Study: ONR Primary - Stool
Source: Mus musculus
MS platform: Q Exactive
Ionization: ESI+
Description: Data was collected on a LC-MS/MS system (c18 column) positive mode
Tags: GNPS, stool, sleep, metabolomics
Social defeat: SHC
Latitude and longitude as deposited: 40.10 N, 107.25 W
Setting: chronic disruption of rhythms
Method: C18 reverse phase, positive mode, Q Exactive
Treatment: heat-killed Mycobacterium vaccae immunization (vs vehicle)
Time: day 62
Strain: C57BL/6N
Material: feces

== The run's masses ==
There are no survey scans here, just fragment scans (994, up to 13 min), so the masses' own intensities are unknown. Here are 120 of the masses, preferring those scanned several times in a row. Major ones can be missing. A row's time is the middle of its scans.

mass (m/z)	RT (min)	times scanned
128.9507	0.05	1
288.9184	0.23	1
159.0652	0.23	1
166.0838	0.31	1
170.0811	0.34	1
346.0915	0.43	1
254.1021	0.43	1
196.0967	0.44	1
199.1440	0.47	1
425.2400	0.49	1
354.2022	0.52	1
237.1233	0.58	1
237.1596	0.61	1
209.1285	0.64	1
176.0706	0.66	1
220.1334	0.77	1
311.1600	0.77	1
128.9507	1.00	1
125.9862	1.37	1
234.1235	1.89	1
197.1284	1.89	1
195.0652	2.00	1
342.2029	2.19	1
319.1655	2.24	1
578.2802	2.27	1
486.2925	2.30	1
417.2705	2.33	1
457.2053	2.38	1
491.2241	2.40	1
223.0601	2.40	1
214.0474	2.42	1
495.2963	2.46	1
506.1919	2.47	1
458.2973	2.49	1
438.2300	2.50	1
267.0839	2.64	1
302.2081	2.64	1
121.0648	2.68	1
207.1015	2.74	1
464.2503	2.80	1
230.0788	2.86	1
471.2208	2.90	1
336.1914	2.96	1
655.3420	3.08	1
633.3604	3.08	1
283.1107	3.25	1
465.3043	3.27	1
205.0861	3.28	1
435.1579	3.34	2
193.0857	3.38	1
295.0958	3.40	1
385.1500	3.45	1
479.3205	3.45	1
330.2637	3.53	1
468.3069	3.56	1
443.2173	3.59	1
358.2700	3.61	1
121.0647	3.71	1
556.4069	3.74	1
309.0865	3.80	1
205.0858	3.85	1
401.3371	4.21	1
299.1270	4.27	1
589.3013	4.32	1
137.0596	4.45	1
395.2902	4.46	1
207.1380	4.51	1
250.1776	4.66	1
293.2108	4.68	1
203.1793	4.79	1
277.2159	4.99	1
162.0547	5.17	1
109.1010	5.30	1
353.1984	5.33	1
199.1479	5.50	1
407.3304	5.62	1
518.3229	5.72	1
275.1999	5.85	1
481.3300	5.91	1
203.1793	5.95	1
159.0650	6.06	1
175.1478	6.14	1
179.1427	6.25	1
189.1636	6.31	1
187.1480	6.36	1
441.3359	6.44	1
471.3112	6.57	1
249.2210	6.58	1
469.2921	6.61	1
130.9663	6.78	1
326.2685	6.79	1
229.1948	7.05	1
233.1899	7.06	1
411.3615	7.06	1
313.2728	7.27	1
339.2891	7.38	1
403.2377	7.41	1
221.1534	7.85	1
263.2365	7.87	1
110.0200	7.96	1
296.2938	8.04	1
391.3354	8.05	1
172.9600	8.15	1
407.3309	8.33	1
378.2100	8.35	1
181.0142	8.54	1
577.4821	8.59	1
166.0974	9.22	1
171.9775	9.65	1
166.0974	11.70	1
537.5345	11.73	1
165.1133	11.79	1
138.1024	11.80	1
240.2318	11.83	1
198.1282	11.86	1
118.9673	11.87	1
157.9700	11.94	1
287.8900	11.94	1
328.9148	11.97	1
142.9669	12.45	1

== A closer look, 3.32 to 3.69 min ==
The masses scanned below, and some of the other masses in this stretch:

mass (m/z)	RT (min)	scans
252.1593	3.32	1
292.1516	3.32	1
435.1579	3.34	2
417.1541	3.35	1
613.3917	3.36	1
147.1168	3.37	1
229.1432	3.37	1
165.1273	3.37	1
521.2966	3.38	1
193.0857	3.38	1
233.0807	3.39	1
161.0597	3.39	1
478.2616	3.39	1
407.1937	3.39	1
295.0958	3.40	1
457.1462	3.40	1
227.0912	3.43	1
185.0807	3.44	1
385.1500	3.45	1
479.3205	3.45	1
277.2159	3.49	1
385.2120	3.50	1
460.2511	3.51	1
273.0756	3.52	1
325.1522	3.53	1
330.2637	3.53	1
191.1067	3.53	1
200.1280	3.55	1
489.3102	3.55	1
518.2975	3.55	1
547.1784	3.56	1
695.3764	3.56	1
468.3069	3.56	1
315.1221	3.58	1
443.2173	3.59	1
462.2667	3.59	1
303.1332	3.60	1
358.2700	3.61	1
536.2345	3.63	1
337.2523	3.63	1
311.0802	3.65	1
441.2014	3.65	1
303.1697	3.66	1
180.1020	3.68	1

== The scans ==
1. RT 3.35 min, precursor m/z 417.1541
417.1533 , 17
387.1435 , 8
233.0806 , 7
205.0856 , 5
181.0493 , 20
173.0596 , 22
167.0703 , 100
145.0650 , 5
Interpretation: Composition C22H25O8+; not identified further. Estimated probability 0.99. Class: Furanoid lignans.
Peak assignments:
- 417.1533: C22H25O8+ precursor
- 387.1435: C21H23O7+ (CH2O lost)
- 233.0806: C13H13O4+
- 205.0856: C12H13O3+
- 181.0493: C9H9O4+
- 173.0596: C11H9O2+
- 167.0703: C9H11O3+
- 145.0650: C10H9O+

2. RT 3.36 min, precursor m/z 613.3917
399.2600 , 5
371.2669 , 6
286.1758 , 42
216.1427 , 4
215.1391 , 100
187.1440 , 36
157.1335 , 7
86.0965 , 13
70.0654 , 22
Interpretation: Tentatively CCC(C)C(NC(=O)C(N)C(C)O)C(=O)NC(CC(C)C)C(=O)NC(C)C(=O)N1CCCC1C(=O)NC(C(=O)O)C(C)C or a related isomer (C29H52N6O8, [M+H]+). Estimated probability 0.52.
Peak assignments:
- 399.2600: C19H35N4O5+
- 286.1758: C13H24N3O4+
- 215.1391: C10H19N2O3+
- 187.1440: C9H19N2O2+
- 157.1335: C8H17N2O+
- 86.0965: C5H12N+
- 70.0654: C4H8N+

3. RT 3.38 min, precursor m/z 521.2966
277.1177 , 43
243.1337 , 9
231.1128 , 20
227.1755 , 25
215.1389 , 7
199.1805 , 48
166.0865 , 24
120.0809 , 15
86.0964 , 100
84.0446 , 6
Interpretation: Composition C26H41N4O7+; not identified further. Estimated probability 1.00.
Peak assignments:
- 277.1177: C14H17N2O4+
- 243.1337: C11H19N2O4+
- 231.1128: C13H15N2O2+
- 227.1755: C12H23N2O2+
- 215.1389: C10H19N2O3+
- 199.1805: C11H23N2O+
- 166.0865: C9H12NO2+
- 120.0809: C8H10N+
- 86.0964: C5H12N+
- 84.0446: C4H6NO+

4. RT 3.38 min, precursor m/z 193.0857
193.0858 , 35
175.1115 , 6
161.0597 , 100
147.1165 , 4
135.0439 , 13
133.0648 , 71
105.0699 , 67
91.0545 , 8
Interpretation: [M+H-H2O]+ of Sinapyl alcohol (C11H14O4); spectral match. COc1cc(C=CCO)cc(OC)c1O. Belongs to Benzenoids > Phenols.
Peak assignments:
- 193.0858: C11H13O3+ precursor
- 161.0597: C10H9O2+ (CH4O lost)
- 135.0439: C8H7O2+ (C3H6O lost)
- 133.0648: C9H9O+ (C2H4O2 lost)
- 105.0699: C8H9+ (C3H4O3 lost)
- 91.0545: C7H7+ benzyl/tropylium

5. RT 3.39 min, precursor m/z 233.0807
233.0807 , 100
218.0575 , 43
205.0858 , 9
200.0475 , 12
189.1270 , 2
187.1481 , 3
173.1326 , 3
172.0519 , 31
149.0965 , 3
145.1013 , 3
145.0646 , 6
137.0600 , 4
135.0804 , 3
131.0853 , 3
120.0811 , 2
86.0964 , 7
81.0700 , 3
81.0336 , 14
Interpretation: Precursor ion composition C13H13O4+; no structure assigned.
Peak assignments:
- 233.0807: C13H13O4+ precursor
- 218.0575: C12H10O4+•
- 205.0858: C12H13O3+ (CO lost)
- 200.0475: C12H8O3+•
- 172.0519: C11H8O2+•
- 149.0965: C10H13O+ (C3O3 lost)
- 145.1013: C11H13+ (C2O4 lost)
- 145.0646: C10H9O+ (C3H4O3 lost)
- 137.0600: C8H9O2+ (C5H4O2 lost)
- 135.0804: C9H11O+ (C4H2O3 lost)
- 131.0853: C10H11+
- 81.0700: C6H9+
- 81.0336: C5H5O+

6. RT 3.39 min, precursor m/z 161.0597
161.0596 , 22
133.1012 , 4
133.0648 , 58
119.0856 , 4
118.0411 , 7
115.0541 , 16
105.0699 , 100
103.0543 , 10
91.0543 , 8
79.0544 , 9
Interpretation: Composition C10H9O2+; not identified further. May be an in-source fragment. Estimated probability 1.00.
Peak assignments:
- 161.0596: C10H9O2+ precursor
- 133.0648: C9H9O+ (CO lost)
- 115.0541: C9H7+ (CH2O2 lost)
- 105.0699: C8H9+ (C2O2 lost)
- 103.0543: C8H7+ (C2H2O2 lost)
- 91.0543: C7H7+ (C3H2O2 lost)
- 79.0544: C6H7+ (C4H2O2 lost)

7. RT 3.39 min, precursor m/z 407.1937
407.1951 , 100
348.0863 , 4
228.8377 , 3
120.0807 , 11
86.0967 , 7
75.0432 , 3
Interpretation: Ion C22H28N2NaO4+, likely [M+Na]+ of C22H28N2O4; structure open. This ion alone may not settle the call. Estimated probability 0.91.
Peak assignments:
- 407.1951: C22H28N2NaO4+ precursor
- 120.0807: C8H10N+
- 86.0967: C5H12N+
- 75.0432: C3H7O2+

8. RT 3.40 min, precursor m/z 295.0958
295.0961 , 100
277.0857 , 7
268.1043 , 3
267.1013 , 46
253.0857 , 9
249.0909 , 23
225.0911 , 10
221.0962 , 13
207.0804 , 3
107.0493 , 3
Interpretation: Composition C18H15O4+; not identified further. Estimated probability 1.00.
Peak assignments:
- 295.0961: C18H15O4+ precursor
- 277.0857: C18H13O3+ (H2O lost)
- 267.1013: C17H15O3+ (CO lost)
- 253.0857: C16H13O3+ (C2H2O lost)
- 249.0909: C17H13O2+ (CH2O2 lost)
- 225.0911: C15H13O2+ (C3H2O2 lost)
- 221.0962: C16H13O+ (C2H2O3 lost)
- 207.0804: C15H11O+ (C3H4O3 lost)
- 107.0493: C7H7O+

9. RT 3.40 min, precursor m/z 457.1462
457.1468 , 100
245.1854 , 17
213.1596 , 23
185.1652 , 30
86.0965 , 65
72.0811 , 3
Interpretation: Formula candidates: C19H25N2O11+, score 0.09. Fragments with one fitting formula: 86.0965 C5H12N+, 72.0811 C4H10N+.

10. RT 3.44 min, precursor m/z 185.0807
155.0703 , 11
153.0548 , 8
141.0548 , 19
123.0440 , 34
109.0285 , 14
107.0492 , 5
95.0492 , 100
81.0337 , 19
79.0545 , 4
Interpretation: Composition C9H13O4+; not identified further. Estimated probability 0.98.
Peak assignments:
- 155.0703: C8H11O3+ (CH2O lost)
- 153.0548: C8H9O3+ (CH4O lost)
- 141.0548: C7H9O3+ (C2H4O lost)
- 123.0440: C7H7O2+ (C2H6O2 lost)
- 109.0285: C6H5O2+ (C3H8O2 lost)
- 107.0492: C7H7O+ (C2H6O3 lost)
- 95.0492: C6H7O+ (C3H6O3 lost)
- 81.0337: C5H5O+
- 79.0545: C6H7+

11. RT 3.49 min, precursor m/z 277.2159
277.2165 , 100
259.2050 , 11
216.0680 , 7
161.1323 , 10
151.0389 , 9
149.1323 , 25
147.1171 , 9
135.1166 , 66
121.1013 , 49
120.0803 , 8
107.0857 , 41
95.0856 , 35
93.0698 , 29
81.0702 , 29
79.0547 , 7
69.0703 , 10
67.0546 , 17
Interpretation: [M+H]+ of FA 18:4, C18H28O2; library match, given at the level the spectrum supports. The chain is known only by its carbons and double bonds. Class: fatty acid.
Peak assignments:
- 277.2165: C18H29O2+ precursor
- 149.1323: C11H17+
- 147.1171: C11H15+
- 135.1166: C10H15+
- 121.1013: C9H13+
- 107.0857: C8H11+
- 95.0856: C7H11+
- 93.0698: C7H9+
- 81.0702: C6H9+
- 79.0547: C6H7+
- 69.0703: C5H9+
- 67.0546: C5H7+

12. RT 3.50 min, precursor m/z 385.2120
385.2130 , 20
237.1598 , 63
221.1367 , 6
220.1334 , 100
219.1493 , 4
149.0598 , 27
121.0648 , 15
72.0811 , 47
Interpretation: Composition C22H29N2O4+; not identified further. Estimated probability 0.98.
Peak assignments:
- 385.2130: C22H29N2O4+ precursor
- 237.1598: C13H21N2O2+
- 220.1334: C13H18NO2+
- 219.1493: C13H19N2O+
- 149.0598: C9H9O2+
- 121.0648: C8H9O+
- 72.0811: C4H10N+

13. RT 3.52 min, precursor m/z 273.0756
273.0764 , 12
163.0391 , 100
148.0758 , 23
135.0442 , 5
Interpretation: Composition C15H13O5+; not identified further. Estimated probability 1.00.
Peak assignments:
- 273.0764: C15H13O5+ precursor
- 163.0391: C9H7O3+
- 135.0442: C8H7O2+

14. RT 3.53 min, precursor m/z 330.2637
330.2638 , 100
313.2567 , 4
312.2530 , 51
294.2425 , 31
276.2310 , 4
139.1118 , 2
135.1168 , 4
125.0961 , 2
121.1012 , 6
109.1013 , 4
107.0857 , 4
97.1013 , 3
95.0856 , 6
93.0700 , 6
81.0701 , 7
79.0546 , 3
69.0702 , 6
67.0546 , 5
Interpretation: Ion C18H36NO4+, likely [M+H]+ of C18H35NO4; structure open. Estimated probability 0.81.
Peak assignments:
- 330.2638: C18H36NO4+ precursor
- 312.2530: C18H34NO3+ (H2O lost)
- 294.2425: C18H32NO2+ (2 H2O lost)
- 276.2310: C18H30NO+ (3 H2O lost)
- 139.1118: C9H15O+
- 135.1168: C10H15+
- 125.0961: C8H13O+
- 121.1012: C9H13+
- 109.1013: C8H13+
- 107.0857: C8H11+
- 97.1013: C7H13+
- 95.0856: C7H11+
- 93.0700: C7H9+
- 81.0701: C6H9+
- 79.0546: C6H7+
- 69.0702: C5H9+
- 67.0546: C5H7+

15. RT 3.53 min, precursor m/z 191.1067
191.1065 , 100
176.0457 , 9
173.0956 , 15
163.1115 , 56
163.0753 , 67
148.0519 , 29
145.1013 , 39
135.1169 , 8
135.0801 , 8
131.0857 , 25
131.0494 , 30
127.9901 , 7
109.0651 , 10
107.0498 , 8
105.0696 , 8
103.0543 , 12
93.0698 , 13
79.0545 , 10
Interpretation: Composition C12H15O2+; not identified further. Estimated probability 1.00.
Peak assignments:
- 191.1065: C12H15O2+ precursor
- 173.0956: C12H13O+ (H2O lost)
- 163.1115: C11H15O+ (CO lost)
- 163.0753: C10H11O2+ (C2H4 lost)
- 148.0519: C9H8O2+•
- 145.1013: C11H13+ (CH2O2 lost)
- 135.1169: C10H15+ (C2O2 lost)
- 135.0801: C9H11O+ (C3H4O lost)
- 131.0857: C10H11+ (C2H4O2 lost)
- 131.0494: C9H7O+ (C3H8O lost)
- 109.0651: C7H9O+ (C5H6O lost)
- 107.0498: C7H7O+ (C5H8O lost)
- 105.0696: C8H9+ (C4H6O2 lost)
- 103.0543: C8H7+ (C4H8O2 lost)
- 93.0698: C7H9+ (C5H6O2 lost)
- 79.0545: C6H7+

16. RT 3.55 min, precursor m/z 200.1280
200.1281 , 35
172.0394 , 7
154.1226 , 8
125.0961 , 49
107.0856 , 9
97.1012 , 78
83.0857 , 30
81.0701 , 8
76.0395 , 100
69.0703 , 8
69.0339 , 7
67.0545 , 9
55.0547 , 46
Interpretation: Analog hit: 3-hydroxynonanoyl glycine | CCCCCCC(O)CC(=O)NCC(=O)O | [M+H-H2O]+ | delta -14.0157 | -CH2. That gives C10H18NO3+. The scaffold is a hypothesis.
Peak assignments:
- 200.1281: C10H18NO3+ precursor
- 154.1226: C9H16NO+ (CH2O2 lost)
- 125.0961: C8H13O+ (C2H5NO2 lost)
- 107.0856: C8H11+ (C2H7NO3 lost)
- 97.1012: C7H13+
- 83.0857: C6H11+
- 81.0701: C6H9+
- 76.0395: C2H6NO2+
- 69.0703: C5H9+
- 69.0339: C4H5O+
- 67.0545: C5H7+
- 55.0547: C4H7+

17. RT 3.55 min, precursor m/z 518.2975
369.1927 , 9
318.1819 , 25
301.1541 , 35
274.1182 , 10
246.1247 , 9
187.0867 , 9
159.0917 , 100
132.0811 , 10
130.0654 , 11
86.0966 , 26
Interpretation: Ion C26H40N5O6+, likely [M+H]+ of C26H39N5O6; structure open. Estimated probability 0.99. Class: Polypeptides.
Peak assignments:
- 369.1927: C20H25N4O3+
- 318.1819: C17H24N3O3+
- 301.1541: C17H21N2O3+
- 274.1182: C14H16N3O3+
- 187.0867: C11H11N2O+
- 159.0917: C10H11N2+
- 132.0811: C9H10N+
- 130.0654: C9H8N+
- 86.0966: C5H12N+

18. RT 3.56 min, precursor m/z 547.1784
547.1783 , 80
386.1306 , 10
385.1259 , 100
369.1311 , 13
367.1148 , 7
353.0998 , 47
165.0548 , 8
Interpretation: Ion C25H32NaO12+, likely [M+Na]+ of C25H32O12; structure open. Estimated probability 0.97. Class: Prenol lipids.
Peak assignments:
- 547.1783: C25H32NaO12+ precursor
- 385.1259: C19H22NaO7+
- 369.1311: C19H22NaO6+
- 367.1148: C19H20NaO6+
- 353.0998: C18H18NaO6+
- 165.0548: C9H9O3+
Candidates for C25H32O12 [M+Na]+, with the chance of each:
- Ligstroside, CC=C1C(OC2OC(CO)C(O)C(O)C2O)OC=C(C(=O)OC)C1CC(=O)OCCc1ccc(O)cc1: 0.50
- CC=C1C(OC2OC(CO)C(O)C(O)C2O)OC=C(C(=O)OC)C1CC(=O)Oc1ccccc1CCO: 0.04
- not listed: 0.46

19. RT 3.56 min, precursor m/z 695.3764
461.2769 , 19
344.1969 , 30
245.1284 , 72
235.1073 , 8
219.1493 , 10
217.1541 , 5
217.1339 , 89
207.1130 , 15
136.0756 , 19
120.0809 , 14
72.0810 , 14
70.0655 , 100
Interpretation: Ion C36H51N6O8+, likely [M+H]+ of C36H50N6O8; structure open. Estimated probability 0.99. Class: Polypeptides.
Peak assignments:
- 461.2769: C24H37N4O5+
- 344.1969: C19H26N3O3+
- 245.1284: C14H17N2O2+
- 235.1073: C12H15N2O3+
- 219.1493: C13H19N2O+
- 217.1541: C10H21N2O3+
- 217.1339: C13H17N2O+
- 207.1130: C11H15N2O2+
- 136.0756: C8H10NO+
- 120.0809: C8H10N+
- 72.0810: C4H10N+
- 70.0655: C4H8N+
Candidates for C36H50N6O8 [M+H]+, with the chance of each:
- CC(NC(=O)C(N)Cc1ccc(O)cc1)C(=O)N1CCCC1C(=O)NC(Cc1ccccc1)C(=O)NC(C(=O)NC(C(=O)O)C(C)C)C(C)C (in silico): 0.23
- not listed: 0.77

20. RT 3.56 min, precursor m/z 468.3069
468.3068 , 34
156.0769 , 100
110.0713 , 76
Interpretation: Composition C24H42N3O6+; not identified further. Estimated probability 1.00. Class: Carboxylic acids and derivatives.
Peak assignments:
- 468.3068: C24H42N3O6+ precursor
- 156.0769: C6H10N3O2+
- 110.0713: C5H8N3+

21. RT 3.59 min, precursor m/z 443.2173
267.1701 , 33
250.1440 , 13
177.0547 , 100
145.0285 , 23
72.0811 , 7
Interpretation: Composition C24H31N2O6+; not identified further. Estimated probability 0.95. Class: Cinnamic acids and derivatives.
Peak assignments:
- 267.1701: C14H23N2O3+
- 250.1440: C14H20NO3+
- 177.0547: C10H9O3+
- 145.0285: C9H5O2+
- 72.0811: C4H10N+

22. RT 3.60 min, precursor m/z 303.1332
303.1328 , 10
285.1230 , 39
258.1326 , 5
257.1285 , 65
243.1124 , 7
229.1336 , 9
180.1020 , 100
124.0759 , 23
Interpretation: Ion C16H19N2O4+, likely [M+H]+ of C16H18N2O4; structure open. Estimated probability 0.93.
Peak assignments:
- 303.1328: C16H19N2O4+ precursor
- 285.1230: C16H17N2O3+ (H2O lost)
- 257.1285: C15H17N2O2+ (CH2O2 lost)
- 243.1124: C14H15N2O2+ (C2H4O2 lost)
- 229.1336: C14H17N2O+ (C2H2O3 lost)
- 180.1020: C10H14NO2+
- 124.0759: C7H10NO+
Candidates for C16H18N2O4 [M+H]+, with the chance of each:
- C=CC1=C(C)C(=CC2=C(C)C(CCC(=O)O)C(=O)N2)NC1=O: 0.17
- not listed: 0.83

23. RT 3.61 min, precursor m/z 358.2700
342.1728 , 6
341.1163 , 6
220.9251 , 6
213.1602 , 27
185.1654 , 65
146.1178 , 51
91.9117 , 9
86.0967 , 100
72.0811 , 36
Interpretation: Ion C18H36N3O4+, likely [M+H]+ of C18H35N3O4; structure open. Estimated probability 0.99. Class: Polypeptides.
Peak assignments:
- 213.1602: C11H21N2O2+
- 185.1654: C10H21N2O+
- 146.1178: C7H16NO2+
- 86.0967: C5H12N+
- 72.0811: C4H10N+

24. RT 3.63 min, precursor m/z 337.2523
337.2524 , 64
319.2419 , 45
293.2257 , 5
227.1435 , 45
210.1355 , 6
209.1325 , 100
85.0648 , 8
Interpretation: Tentative composition C24H33O+. Estimated probability 0.84.
Peak assignments:
- 337.2524: C24H33O+ precursor
- 319.2419: C24H31+ (H2O lost)
- 293.2257: C22H29+ (C2H4O lost)
- 227.1435: C16H19O+
- 209.1325: C16H17+
- 85.0648: C5H9O+

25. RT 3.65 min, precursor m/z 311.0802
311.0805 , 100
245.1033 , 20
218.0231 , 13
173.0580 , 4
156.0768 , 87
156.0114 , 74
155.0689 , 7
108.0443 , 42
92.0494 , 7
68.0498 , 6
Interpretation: Sulfadimethoxine, C12H14N4O4S, [M+H]+, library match (level 2). SMILES COc1cc(NS(=O)(=O)c2ccc(N)cc2)nc(OC)n1 Ambiguous: Sulfadoxine (COc1ncnc(NS(=O)(=O)c2ccc(N)cc2)c1OC) fits too. (Benzenoids > Benzene and substituted derivatives).
Peak assignments:
- 311.0805: C12H15N4O4S+ precursor
- 245.1033: C12H13N4O2+ (H2O2S lost)
- 218.0231: C6H8N3O4S+ (C6H7N lost)
- 156.0768: C6H10N3O2+
- 156.0114: C6H6NO2S+
- 108.0443: C6H6NO+
- 92.0494: C6H6N+

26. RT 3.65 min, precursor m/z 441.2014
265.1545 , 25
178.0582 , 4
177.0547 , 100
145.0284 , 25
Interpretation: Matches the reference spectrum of Diferuloyl putrescine. Formula C24H28N2O6, ion [M+H]+, structure COc1cc(C=CC(=O)NCCCCNC(=O)C=Cc2ccc(O)c(OC)c2)ccc1O. Class: Benzenoids / Phenols.
Peak assignments:
- 265.1545: C14H21N2O3+ from *NCCCCNC(=O)C=Cc1ccc(O)c(OC)c1
- 177.0547: C10H9O3+ feruloyl acylium
- 145.0284: C9H5O2+

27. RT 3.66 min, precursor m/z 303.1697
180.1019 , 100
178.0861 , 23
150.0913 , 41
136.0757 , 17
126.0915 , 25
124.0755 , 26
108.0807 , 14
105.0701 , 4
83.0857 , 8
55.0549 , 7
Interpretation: Composition C17H23N2O3+; not identified further. Estimated probability 0.98.
Peak assignments:
- 180.1019: C10H14NO2+
- 178.0861: C10H12NO2+
- 150.0913: C9H12NO+
- 136.0757: C8H10NO+
- 126.0915: C7H12NO+
- 124.0755: C7H10NO+
- 108.0807: C7H10N+
- 105.0701: C8H9+
- 83.0857: C6H11+
- 55.0549: C4H7+

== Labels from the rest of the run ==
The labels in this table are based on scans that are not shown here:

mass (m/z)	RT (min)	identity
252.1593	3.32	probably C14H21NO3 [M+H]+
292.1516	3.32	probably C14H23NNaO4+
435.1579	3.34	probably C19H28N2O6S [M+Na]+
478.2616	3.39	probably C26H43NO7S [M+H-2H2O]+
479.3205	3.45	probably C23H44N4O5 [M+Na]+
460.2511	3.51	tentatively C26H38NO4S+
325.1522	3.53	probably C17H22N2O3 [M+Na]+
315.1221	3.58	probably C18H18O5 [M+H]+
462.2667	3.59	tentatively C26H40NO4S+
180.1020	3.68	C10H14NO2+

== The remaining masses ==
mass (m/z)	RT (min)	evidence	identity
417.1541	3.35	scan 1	C22H25O8+
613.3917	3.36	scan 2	tentatively CCC(C)C(NC(=O)C(N)C(C)O)C(=O)NC(CC(C)C)C(=O)NC(C)C(=O)N1CCCC1C(=O)NC(C(=O)O)C(C)C or an isomer, C29H52N6O8 [M+H]+
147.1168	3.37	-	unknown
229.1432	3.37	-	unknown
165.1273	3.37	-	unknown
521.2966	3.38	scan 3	C26H41N4O7+
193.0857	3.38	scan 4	putatively Sinapyl alcohol, C11H14O4 [M+H-H2O]+
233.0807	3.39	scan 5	C13H13O4+
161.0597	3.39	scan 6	C10H9O2+
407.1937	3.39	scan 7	probably C22H28N2O4 [M+Na]+
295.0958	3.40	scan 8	C18H15O4+
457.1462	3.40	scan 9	unknown
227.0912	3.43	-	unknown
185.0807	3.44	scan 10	C9H13O4+
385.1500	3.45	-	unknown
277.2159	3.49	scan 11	putatively FA 18:4, C18H28O2 [M+H]+
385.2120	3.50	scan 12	C22H29N2O4+
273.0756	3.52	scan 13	C15H13O5+
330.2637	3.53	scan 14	probably C18H35NO4 [M+H]+
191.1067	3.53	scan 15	C12H15O2+
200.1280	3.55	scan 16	C10H18NO3+
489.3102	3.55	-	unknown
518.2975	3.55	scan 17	probably C26H39N5O6 [M+H]+
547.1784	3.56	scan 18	probably C25H32O12 [M+Na]+
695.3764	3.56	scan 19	probably C36H50N6O8 [M+H]+
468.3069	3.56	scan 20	C24H42N3O6+
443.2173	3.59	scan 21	C24H31N2O6+
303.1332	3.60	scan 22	probably C16H18N2O4 [M+H]+
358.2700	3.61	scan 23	probably C18H35N3O4 [M+H]+
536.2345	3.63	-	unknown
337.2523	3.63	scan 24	tentatively C24H33O+
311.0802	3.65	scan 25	putatively Sulfadimethoxine or an isomer, C12H14N4O4S [M+H]+, often an added standard
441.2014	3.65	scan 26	putatively Diferuloyl putrescine, C24H28N2O6 [M+H]+
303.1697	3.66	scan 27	C17H23N2O3+